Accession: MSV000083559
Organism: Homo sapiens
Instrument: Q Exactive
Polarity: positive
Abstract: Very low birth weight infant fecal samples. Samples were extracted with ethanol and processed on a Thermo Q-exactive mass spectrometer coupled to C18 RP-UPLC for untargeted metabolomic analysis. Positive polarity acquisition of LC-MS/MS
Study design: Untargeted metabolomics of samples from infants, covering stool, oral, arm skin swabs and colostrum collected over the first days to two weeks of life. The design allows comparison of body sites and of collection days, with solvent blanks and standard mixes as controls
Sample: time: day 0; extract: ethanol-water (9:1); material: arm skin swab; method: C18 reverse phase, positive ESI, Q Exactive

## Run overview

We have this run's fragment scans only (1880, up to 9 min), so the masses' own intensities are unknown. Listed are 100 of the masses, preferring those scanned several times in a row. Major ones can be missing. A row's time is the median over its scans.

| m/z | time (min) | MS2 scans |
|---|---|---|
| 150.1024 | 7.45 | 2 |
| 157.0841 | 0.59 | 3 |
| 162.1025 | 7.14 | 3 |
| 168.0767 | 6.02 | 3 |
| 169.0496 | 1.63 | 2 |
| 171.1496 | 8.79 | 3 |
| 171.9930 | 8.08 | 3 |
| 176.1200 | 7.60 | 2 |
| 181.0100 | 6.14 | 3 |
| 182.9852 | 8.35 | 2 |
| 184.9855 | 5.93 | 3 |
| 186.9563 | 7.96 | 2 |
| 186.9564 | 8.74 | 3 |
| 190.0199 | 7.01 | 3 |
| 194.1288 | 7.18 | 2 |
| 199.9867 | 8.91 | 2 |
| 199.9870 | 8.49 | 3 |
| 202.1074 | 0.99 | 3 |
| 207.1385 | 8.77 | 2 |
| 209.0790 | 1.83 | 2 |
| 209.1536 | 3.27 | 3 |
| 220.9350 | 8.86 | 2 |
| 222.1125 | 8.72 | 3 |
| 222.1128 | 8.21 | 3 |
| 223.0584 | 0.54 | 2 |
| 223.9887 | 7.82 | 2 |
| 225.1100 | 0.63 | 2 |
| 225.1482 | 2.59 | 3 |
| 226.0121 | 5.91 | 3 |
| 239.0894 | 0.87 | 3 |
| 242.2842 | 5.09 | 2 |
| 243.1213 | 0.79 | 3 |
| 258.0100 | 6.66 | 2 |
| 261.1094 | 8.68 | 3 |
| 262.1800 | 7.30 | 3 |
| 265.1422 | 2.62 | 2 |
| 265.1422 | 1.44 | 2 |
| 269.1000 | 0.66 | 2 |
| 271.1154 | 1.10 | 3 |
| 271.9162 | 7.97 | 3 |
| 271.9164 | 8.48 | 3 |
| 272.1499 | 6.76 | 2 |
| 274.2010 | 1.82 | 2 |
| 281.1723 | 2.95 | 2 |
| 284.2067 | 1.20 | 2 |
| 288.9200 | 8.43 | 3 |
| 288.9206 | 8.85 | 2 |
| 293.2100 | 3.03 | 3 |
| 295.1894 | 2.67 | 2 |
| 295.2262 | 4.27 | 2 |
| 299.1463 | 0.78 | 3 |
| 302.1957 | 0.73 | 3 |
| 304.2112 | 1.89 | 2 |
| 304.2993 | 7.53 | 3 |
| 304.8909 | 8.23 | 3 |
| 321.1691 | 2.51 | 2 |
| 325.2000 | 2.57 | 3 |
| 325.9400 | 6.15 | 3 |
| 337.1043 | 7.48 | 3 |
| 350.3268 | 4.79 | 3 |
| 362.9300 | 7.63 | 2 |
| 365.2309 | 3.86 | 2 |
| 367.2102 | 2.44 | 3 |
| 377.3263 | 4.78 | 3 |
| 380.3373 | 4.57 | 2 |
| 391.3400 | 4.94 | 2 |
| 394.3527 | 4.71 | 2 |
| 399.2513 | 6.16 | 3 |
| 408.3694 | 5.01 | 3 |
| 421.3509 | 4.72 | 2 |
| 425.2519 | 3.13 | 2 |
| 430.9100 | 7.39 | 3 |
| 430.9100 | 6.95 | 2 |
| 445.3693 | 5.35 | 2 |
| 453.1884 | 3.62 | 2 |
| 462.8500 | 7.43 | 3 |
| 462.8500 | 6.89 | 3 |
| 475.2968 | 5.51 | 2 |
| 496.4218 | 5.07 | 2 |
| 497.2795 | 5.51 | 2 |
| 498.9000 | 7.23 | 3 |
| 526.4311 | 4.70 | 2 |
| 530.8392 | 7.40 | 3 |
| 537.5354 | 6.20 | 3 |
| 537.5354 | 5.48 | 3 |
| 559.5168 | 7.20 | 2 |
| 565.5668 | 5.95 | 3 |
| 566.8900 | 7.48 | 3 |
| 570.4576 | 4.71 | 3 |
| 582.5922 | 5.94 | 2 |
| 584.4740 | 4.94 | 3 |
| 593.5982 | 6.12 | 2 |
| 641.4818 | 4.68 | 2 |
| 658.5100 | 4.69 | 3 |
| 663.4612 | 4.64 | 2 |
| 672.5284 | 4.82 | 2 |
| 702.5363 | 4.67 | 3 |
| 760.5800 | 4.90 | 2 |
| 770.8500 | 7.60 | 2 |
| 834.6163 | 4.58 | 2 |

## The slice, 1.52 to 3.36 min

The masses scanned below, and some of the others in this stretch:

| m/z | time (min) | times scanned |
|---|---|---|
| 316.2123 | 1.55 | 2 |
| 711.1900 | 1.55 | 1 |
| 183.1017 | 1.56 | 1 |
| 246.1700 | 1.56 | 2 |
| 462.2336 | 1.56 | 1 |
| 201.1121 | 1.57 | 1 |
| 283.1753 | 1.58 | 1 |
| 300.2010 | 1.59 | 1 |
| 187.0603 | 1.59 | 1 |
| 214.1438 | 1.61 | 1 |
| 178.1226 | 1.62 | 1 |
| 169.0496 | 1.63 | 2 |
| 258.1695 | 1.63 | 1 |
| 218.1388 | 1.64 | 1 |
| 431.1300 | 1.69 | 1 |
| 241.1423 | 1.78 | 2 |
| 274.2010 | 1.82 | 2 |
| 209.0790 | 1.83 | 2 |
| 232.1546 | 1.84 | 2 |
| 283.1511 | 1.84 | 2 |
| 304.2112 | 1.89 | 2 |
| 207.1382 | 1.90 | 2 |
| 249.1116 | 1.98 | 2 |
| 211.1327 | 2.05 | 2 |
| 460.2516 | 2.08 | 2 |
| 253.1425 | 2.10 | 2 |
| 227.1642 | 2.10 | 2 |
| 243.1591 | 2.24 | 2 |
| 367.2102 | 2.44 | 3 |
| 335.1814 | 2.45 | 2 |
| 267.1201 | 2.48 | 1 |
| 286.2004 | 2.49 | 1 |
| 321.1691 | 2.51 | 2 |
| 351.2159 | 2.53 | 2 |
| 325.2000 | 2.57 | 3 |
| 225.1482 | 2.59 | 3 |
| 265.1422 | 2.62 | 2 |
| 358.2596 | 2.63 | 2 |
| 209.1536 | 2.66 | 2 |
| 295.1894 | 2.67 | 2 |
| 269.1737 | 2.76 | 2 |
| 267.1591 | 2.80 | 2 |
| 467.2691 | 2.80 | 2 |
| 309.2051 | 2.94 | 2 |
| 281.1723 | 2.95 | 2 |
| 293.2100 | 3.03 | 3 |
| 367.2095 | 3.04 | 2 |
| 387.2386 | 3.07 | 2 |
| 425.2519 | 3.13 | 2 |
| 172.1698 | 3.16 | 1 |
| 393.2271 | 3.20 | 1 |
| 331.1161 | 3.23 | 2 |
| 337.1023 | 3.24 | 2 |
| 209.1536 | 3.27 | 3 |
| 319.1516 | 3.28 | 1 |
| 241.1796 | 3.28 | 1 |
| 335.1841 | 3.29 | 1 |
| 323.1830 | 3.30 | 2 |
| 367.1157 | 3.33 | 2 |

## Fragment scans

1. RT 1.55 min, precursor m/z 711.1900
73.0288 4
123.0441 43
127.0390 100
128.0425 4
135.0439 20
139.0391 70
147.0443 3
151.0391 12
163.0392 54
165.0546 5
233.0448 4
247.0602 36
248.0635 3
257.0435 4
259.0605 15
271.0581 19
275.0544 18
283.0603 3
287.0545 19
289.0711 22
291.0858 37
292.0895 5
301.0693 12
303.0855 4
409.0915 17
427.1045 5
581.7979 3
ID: Assigned product ions: 163.0392 C9H7O3+, 139.0391 C7H7O3+, 127.0390 C6H7O3+, 123.0441 C7H7O2+. Ion C35H35O16+, likely [M+H]+ of C35H34O16; structure open. Confidence 0.97. Likely class: Flavonoids.
Structure candidates for C35H34O16 [M+H]+, most likely first: Oc1cc(O)c2c(c1)OC(c1ccc(O)c(O)c1)C(OC1OCC(O)C(O)C1O)C2c1c(O)cc(O)c2c1OC(c1ccc(O)c(O)c1)C(O)C2 (in silico) 16% | Oc1cc(O)c2c(c1)OC(c1ccc(O)c(O)c1)C(O)C2c1c(OC2OCC(O)C(O)C2O)cc(O)c2c1OC(c1ccc(O)c(O)c1)C(O)C2 6% | something else 78%

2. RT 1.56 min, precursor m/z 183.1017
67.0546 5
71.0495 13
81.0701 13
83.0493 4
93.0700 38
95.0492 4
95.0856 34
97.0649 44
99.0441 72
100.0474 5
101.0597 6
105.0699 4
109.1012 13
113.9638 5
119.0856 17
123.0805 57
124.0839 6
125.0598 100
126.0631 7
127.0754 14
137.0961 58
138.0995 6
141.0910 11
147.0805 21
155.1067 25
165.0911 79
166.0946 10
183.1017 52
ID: Composition C10H15O3+; not identified further. Confidence 1.00.

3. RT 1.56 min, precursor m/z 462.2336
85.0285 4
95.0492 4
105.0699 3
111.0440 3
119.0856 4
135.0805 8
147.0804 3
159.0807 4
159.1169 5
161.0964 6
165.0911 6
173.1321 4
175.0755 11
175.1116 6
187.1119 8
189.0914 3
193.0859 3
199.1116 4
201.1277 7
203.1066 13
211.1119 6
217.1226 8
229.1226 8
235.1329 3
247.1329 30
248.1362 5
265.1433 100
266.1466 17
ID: Peaks explained: 265.1433 C15H21O4+, 247.1329 C15H19O3+, 203.1066 C13H15O2+, 175.0755 C11H11O2+. Ion C21H36NO10+, likely [M+NH4]+ of C21H32O10; structure open. Confidence 0.99. Likely class: Prenol lipids.
Structure candidates for C21H32O10 [M+NH4]+, most likely first: dihydrophaseic acid 4-O-glucoside, CC(C=CC1(O)C2(C)COC1(C)CC(OC1OC(CO)C(O)C(O)C1O)C2)=CC(=O)O 28% | CC1C2(OC3OC(CO)C(O)C(O)C3O)CC34CC(=O)OC3(CC(O)C4C)C1(C)CO2 5% | something else 67%

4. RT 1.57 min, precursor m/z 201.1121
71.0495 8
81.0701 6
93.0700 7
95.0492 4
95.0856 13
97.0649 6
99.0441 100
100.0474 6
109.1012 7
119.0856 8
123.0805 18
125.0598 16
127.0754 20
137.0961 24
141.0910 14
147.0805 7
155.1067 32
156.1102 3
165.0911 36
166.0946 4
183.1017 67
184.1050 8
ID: Composition C10H17O4+; not identified further. Confidence 1.00.

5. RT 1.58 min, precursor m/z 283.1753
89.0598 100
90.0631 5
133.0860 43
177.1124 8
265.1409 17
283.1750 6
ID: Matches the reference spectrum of Hexaethylene glycol. Formula C12H26O7, ion [M+H]+, structure OCCOCCOCCOCCOCCOCCO. (Organic oxygen compounds > Organooxygen compounds)

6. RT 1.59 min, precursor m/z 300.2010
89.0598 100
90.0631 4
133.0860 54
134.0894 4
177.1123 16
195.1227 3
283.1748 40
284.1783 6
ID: Comes out with scan 5, and together they fit one molecule, C12H26O7, as [M+H]+ there and [M+NH4]+ here. Best structure, with high confidence: Hexaethylene glycol, OCCOCCOCCOCCOCCOCCO (C12H26O7, [M+NH4]+). Confidence 0.94. Likely class: Organooxygen compounds.
Structure candidates for C12H26O7 [M+NH4]+, most likely first: Hexaethylene glycol, OCCOCCOCCOCCOCCOCCO 94% | something else 6%

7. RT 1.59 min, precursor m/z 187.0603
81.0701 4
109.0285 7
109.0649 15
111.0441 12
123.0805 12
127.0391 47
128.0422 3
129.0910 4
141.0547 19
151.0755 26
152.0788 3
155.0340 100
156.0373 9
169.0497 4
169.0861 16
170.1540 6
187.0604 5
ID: Ion C8H11O5+, likely [M+H]+ of C8H10O5; structure open. Confidence 0.95.
Structure candidates for C8H10O5 [M+H]+, most likely first: 5,6-dimethoxybenzene-1,2,4-triol, COc1c(O)cc(O)c(O)c1OC 8% | 3,6-dimethoxybenzene-1,2,4-triol, COc1cc(O)c(OC)c(O)c1O (in silico) 7% | 2,4-dimethoxybenzene-1,3,5-triol, COc1c(O)cc(O)c(OC)c1O 4% | 4R-Talactone B, COC(=O)CC1=C(O)C(=O)OC1C 4% | something else 77%

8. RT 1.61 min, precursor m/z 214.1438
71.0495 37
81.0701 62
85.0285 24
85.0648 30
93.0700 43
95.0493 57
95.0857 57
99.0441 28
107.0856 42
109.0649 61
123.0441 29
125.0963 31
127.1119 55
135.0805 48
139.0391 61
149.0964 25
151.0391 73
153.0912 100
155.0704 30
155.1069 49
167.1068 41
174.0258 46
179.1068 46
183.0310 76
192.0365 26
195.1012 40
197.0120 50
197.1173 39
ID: Fragments: 153.0912 C9H13O2+, 109.0649 C7H9O+, 95.0493 C6H7O+, 81.0701 C6H9+. Ion C11H20NO3+, likely [M+NH4]+ of C11H16O3; structure open. Confidence 0.98.
Structure candidates for C11H16O3 [M+NH4]+, most likely first: Loliolide, CC1(C)CC(O)CC2(C)OC(=O)C=C12 6% | 2-hydroxy-4,7-dimethyl-2,3,4,6,7,8-hexahydrochromen-5-one, CC1CC(=O)C2=C(C1)OC(O)CC2C 6% | something else 88%

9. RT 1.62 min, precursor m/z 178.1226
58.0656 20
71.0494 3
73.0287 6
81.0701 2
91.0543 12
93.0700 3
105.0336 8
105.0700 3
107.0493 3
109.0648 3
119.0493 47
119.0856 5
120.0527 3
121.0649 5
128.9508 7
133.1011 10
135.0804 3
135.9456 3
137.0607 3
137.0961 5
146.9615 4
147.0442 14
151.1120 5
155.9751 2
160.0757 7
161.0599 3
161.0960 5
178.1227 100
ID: Peaks explained: 119.0493 C8H7O+, 58.0656 C3H8N+. Composition C11H16NO+; not identified further. Confidence 1.00.
Structure candidates for C11H16NO [M]+, most likely first: (2-formylphenyl)methyl-trimethylazanium, C[N+](C)(C)Cc1ccccc1C=O 16% | trimethyl(phenacyl)azanium, C[N+](C)(C)CC(=O)c1ccccc1 9% | (3-formylphenyl)methyl-trimethylazanium, C[N+](C)(C)Cc1cccc(C=O)c1 6% | something else 69%

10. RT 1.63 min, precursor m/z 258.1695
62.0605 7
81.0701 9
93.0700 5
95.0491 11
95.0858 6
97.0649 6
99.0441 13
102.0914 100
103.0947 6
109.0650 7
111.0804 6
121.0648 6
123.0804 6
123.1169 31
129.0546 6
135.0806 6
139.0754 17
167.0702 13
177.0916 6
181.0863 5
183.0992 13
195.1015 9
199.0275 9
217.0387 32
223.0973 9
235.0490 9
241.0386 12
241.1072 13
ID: Assigned ions: 139.0754 C8H11O2+, 123.1169 C9H15+, 99.0441 C5H7O2+. Composition C13H24NO4+; not identified further. Confidence 0.91.

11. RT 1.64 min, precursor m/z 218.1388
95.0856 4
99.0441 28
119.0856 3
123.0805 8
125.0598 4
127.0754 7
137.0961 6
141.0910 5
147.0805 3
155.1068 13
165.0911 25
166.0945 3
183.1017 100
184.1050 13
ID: Assigned ions: 183.1017 C10H15O3+, 165.0911 C10H13O2+, 155.1068 C9H15O2+, 127.0754 C7H11O2+, 123.0805 C8H11O+, 99.0441 C5H7O2+. Ion C10H20NO4+, likely [M+NH4]+ of C10H16O4; structure open. Confidence 0.99.
Structure candidates for C10H16O4 [M+NH4]+, most likely first: 6,9-dioxo-decanoic acid, CC(=O)CCC(=O)CCCCC(=O)O 18% | something else 82%

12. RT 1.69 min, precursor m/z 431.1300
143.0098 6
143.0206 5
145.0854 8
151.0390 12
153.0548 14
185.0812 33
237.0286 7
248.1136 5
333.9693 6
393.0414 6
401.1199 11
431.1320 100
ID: Mass differences fit CH2O to 401.1199. Tentative formulas, best first: C17H23N2O11+, score 0.40. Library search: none.

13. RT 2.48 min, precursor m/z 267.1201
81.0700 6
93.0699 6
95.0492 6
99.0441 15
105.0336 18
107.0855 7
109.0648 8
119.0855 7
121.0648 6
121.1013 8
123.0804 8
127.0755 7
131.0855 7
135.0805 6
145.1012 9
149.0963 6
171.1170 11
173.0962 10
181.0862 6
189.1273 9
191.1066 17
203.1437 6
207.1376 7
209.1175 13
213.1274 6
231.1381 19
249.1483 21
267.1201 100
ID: Ion C12H20NaO5+, likely [M+Na]+ of C12H20O5; structure open. This scan alone may not settle the call. Confidence 0.77.

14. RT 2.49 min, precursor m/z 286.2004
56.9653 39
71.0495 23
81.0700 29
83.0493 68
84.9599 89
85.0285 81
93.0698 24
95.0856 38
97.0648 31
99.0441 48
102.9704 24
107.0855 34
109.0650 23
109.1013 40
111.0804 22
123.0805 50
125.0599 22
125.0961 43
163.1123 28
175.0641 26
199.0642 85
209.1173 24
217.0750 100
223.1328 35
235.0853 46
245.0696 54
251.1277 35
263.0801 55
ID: Ion C15H28NO4+, likely [M+NH4]+ of C15H24O4; structure open. Confidence 0.77.

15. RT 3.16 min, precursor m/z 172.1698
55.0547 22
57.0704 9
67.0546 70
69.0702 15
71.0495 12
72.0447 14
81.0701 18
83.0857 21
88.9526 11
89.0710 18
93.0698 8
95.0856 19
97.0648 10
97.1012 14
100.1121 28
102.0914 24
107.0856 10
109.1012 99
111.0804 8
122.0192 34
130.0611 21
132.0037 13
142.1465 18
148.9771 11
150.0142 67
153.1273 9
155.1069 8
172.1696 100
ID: Ion C10H22NO+, likely [M+H]+ of C10H21NO; structure open. Confidence 0.91.

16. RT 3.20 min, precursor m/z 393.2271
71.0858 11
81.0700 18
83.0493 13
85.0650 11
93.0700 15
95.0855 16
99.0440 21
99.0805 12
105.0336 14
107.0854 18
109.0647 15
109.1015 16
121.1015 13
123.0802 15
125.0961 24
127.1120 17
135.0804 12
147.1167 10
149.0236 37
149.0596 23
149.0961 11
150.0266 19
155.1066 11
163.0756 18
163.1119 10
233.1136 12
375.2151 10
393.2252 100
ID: Best ion formula, uncertain: C22H33O6+. This ion alone may not settle the call. Confidence 0.67.

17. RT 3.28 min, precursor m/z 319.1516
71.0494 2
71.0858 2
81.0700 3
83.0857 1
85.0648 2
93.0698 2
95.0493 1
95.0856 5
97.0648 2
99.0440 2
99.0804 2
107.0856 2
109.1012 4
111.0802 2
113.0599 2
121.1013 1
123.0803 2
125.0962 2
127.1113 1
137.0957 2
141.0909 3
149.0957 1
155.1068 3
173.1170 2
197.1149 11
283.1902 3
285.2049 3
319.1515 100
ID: Ion C16H24NaO5+, likely [M+Na]+ of C16H24O5; structure open. This scan alone may not settle the call. Confidence 0.82.

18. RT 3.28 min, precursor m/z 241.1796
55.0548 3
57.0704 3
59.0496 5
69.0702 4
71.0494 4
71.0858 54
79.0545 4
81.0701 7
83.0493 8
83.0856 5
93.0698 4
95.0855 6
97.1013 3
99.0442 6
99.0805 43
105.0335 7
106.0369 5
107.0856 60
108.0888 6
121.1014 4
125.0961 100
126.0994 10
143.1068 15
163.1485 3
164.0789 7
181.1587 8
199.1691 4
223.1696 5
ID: Ion C14H25O3+, likely [M+H]+ of C14H24O3; structure open. Confidence 0.81.

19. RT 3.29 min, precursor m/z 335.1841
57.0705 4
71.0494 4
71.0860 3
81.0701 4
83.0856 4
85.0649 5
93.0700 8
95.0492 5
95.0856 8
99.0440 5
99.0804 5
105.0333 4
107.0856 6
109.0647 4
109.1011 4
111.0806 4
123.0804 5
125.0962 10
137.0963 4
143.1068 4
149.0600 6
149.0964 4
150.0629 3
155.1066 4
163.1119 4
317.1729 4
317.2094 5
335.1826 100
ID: Mass differences fit H2O to 317.1729. Tentative formulas, best first: C19H27O5+, score 0.85. If C19H27O5+: peaks explained: 125.0962 C8H13O+, 95.0856 C7H11+, 93.0700 C7H9+. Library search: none.

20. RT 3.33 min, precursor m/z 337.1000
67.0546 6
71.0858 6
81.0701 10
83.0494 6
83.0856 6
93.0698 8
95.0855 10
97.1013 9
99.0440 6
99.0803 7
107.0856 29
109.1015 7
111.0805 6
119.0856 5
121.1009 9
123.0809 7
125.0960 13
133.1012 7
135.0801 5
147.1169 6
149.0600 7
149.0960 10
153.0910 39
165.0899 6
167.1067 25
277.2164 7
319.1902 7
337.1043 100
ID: By mass alone: 121.1009 C9H13+, 107.0856 C8H11+, 97.1013 C7H13+, 95.0855 C7H11+, 81.0701 C6H9+. Tentative formulas, best first: C19H17N2O2S+, score 0.11. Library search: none.

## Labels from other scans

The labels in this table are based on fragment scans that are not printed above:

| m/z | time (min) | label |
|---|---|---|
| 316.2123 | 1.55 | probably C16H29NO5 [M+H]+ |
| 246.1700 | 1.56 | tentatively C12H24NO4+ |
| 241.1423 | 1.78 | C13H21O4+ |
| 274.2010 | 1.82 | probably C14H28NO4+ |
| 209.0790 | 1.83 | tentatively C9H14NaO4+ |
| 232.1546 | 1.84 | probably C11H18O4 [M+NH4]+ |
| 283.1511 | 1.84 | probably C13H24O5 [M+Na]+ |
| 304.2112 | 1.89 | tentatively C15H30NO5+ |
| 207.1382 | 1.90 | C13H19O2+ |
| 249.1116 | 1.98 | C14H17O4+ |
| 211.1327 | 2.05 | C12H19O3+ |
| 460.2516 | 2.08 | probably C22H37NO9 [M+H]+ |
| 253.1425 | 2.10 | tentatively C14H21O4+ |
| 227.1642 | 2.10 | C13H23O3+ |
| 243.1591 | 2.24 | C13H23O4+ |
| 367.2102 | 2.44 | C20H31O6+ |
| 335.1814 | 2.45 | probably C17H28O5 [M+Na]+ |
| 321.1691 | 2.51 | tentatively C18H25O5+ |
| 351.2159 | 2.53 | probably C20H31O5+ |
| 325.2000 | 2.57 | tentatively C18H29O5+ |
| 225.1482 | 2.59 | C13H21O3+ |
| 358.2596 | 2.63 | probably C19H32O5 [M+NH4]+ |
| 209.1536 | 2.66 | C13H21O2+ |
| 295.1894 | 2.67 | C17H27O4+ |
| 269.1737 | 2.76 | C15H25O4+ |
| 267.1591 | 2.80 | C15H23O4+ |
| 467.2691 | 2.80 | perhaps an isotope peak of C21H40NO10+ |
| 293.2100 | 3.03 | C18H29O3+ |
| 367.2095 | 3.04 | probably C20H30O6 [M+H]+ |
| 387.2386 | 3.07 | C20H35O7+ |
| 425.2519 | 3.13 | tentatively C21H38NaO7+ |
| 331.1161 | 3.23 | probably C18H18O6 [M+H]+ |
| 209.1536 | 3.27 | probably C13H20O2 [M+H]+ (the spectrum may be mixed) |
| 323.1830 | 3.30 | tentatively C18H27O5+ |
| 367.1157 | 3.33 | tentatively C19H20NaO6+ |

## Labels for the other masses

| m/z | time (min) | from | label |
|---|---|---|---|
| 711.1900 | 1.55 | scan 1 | probably C35H34O16 [M+H]+ |
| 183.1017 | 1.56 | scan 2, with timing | probably [M+H-H2O]+ of the molecule that gives 218.1388 (C10H16O4) |
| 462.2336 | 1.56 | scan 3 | probably C21H32O10 [M+NH4]+ |
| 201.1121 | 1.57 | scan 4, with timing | probably [M+H]+ of the molecule that gives 218.1388 (C10H16O4) |
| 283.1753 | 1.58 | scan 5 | putatively Hexaethylene glycol, C12H26O7 [M+H]+, usually a lab contaminant |
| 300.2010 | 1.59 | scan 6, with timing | probably [M+NH4]+ of the molecule that gives 283.1753 (putatively Hexaethylene glycol), usually a lab contaminant |
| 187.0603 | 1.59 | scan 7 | probably C8H10O5 [M+H]+ |
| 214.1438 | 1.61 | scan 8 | probably C11H16O3 [M+NH4]+ |
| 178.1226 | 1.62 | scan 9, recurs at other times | C11H16NO+ (perhaps background, or a peak's tail) |
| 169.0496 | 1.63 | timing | probably [M+H-H2O]+ of the molecule that gives 187.0603 (C8H10O5) |
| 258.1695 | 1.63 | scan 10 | C13H24NO4+ |
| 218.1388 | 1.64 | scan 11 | probably C10H16O4 [M+NH4]+ |
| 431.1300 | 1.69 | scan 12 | unknown |
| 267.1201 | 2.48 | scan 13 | probably C12H20O5 [M+Na]+ |
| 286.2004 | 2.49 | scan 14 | probably C15H24O4 [M+NH4]+ |
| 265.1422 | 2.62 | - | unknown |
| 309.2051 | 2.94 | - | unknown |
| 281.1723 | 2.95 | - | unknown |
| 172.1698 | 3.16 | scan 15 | probably C10H21NO [M+H]+ |
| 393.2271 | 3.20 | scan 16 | tentatively C22H33O6+ |
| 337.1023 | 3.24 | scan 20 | unknown |
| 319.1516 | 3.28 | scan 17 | probably C16H24O5 [M+Na]+ |
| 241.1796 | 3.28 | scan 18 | probably C14H24O3 [M+H]+ |
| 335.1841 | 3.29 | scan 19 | unknown |

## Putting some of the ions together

- At 1.58 min, 2 masses probably come from one molecule, putatively Hexaethylene glycol (C12H26O7), usually a lab contaminant: 283.1753 [M+H]+ and 300.2010 [M+NH4]+.
- At 1.59 min, 2 masses probably come from one molecule, C8H10O5: 187.0603 [M+H]+ and 169.0496 [M+H-H2O]+.
- At 1.64 min, 3 masses probably come from one molecule, C10H16O4: 218.1388 [M+NH4]+, 201.1121 [M+H]+ and 183.1017 [M+H-H2O]+.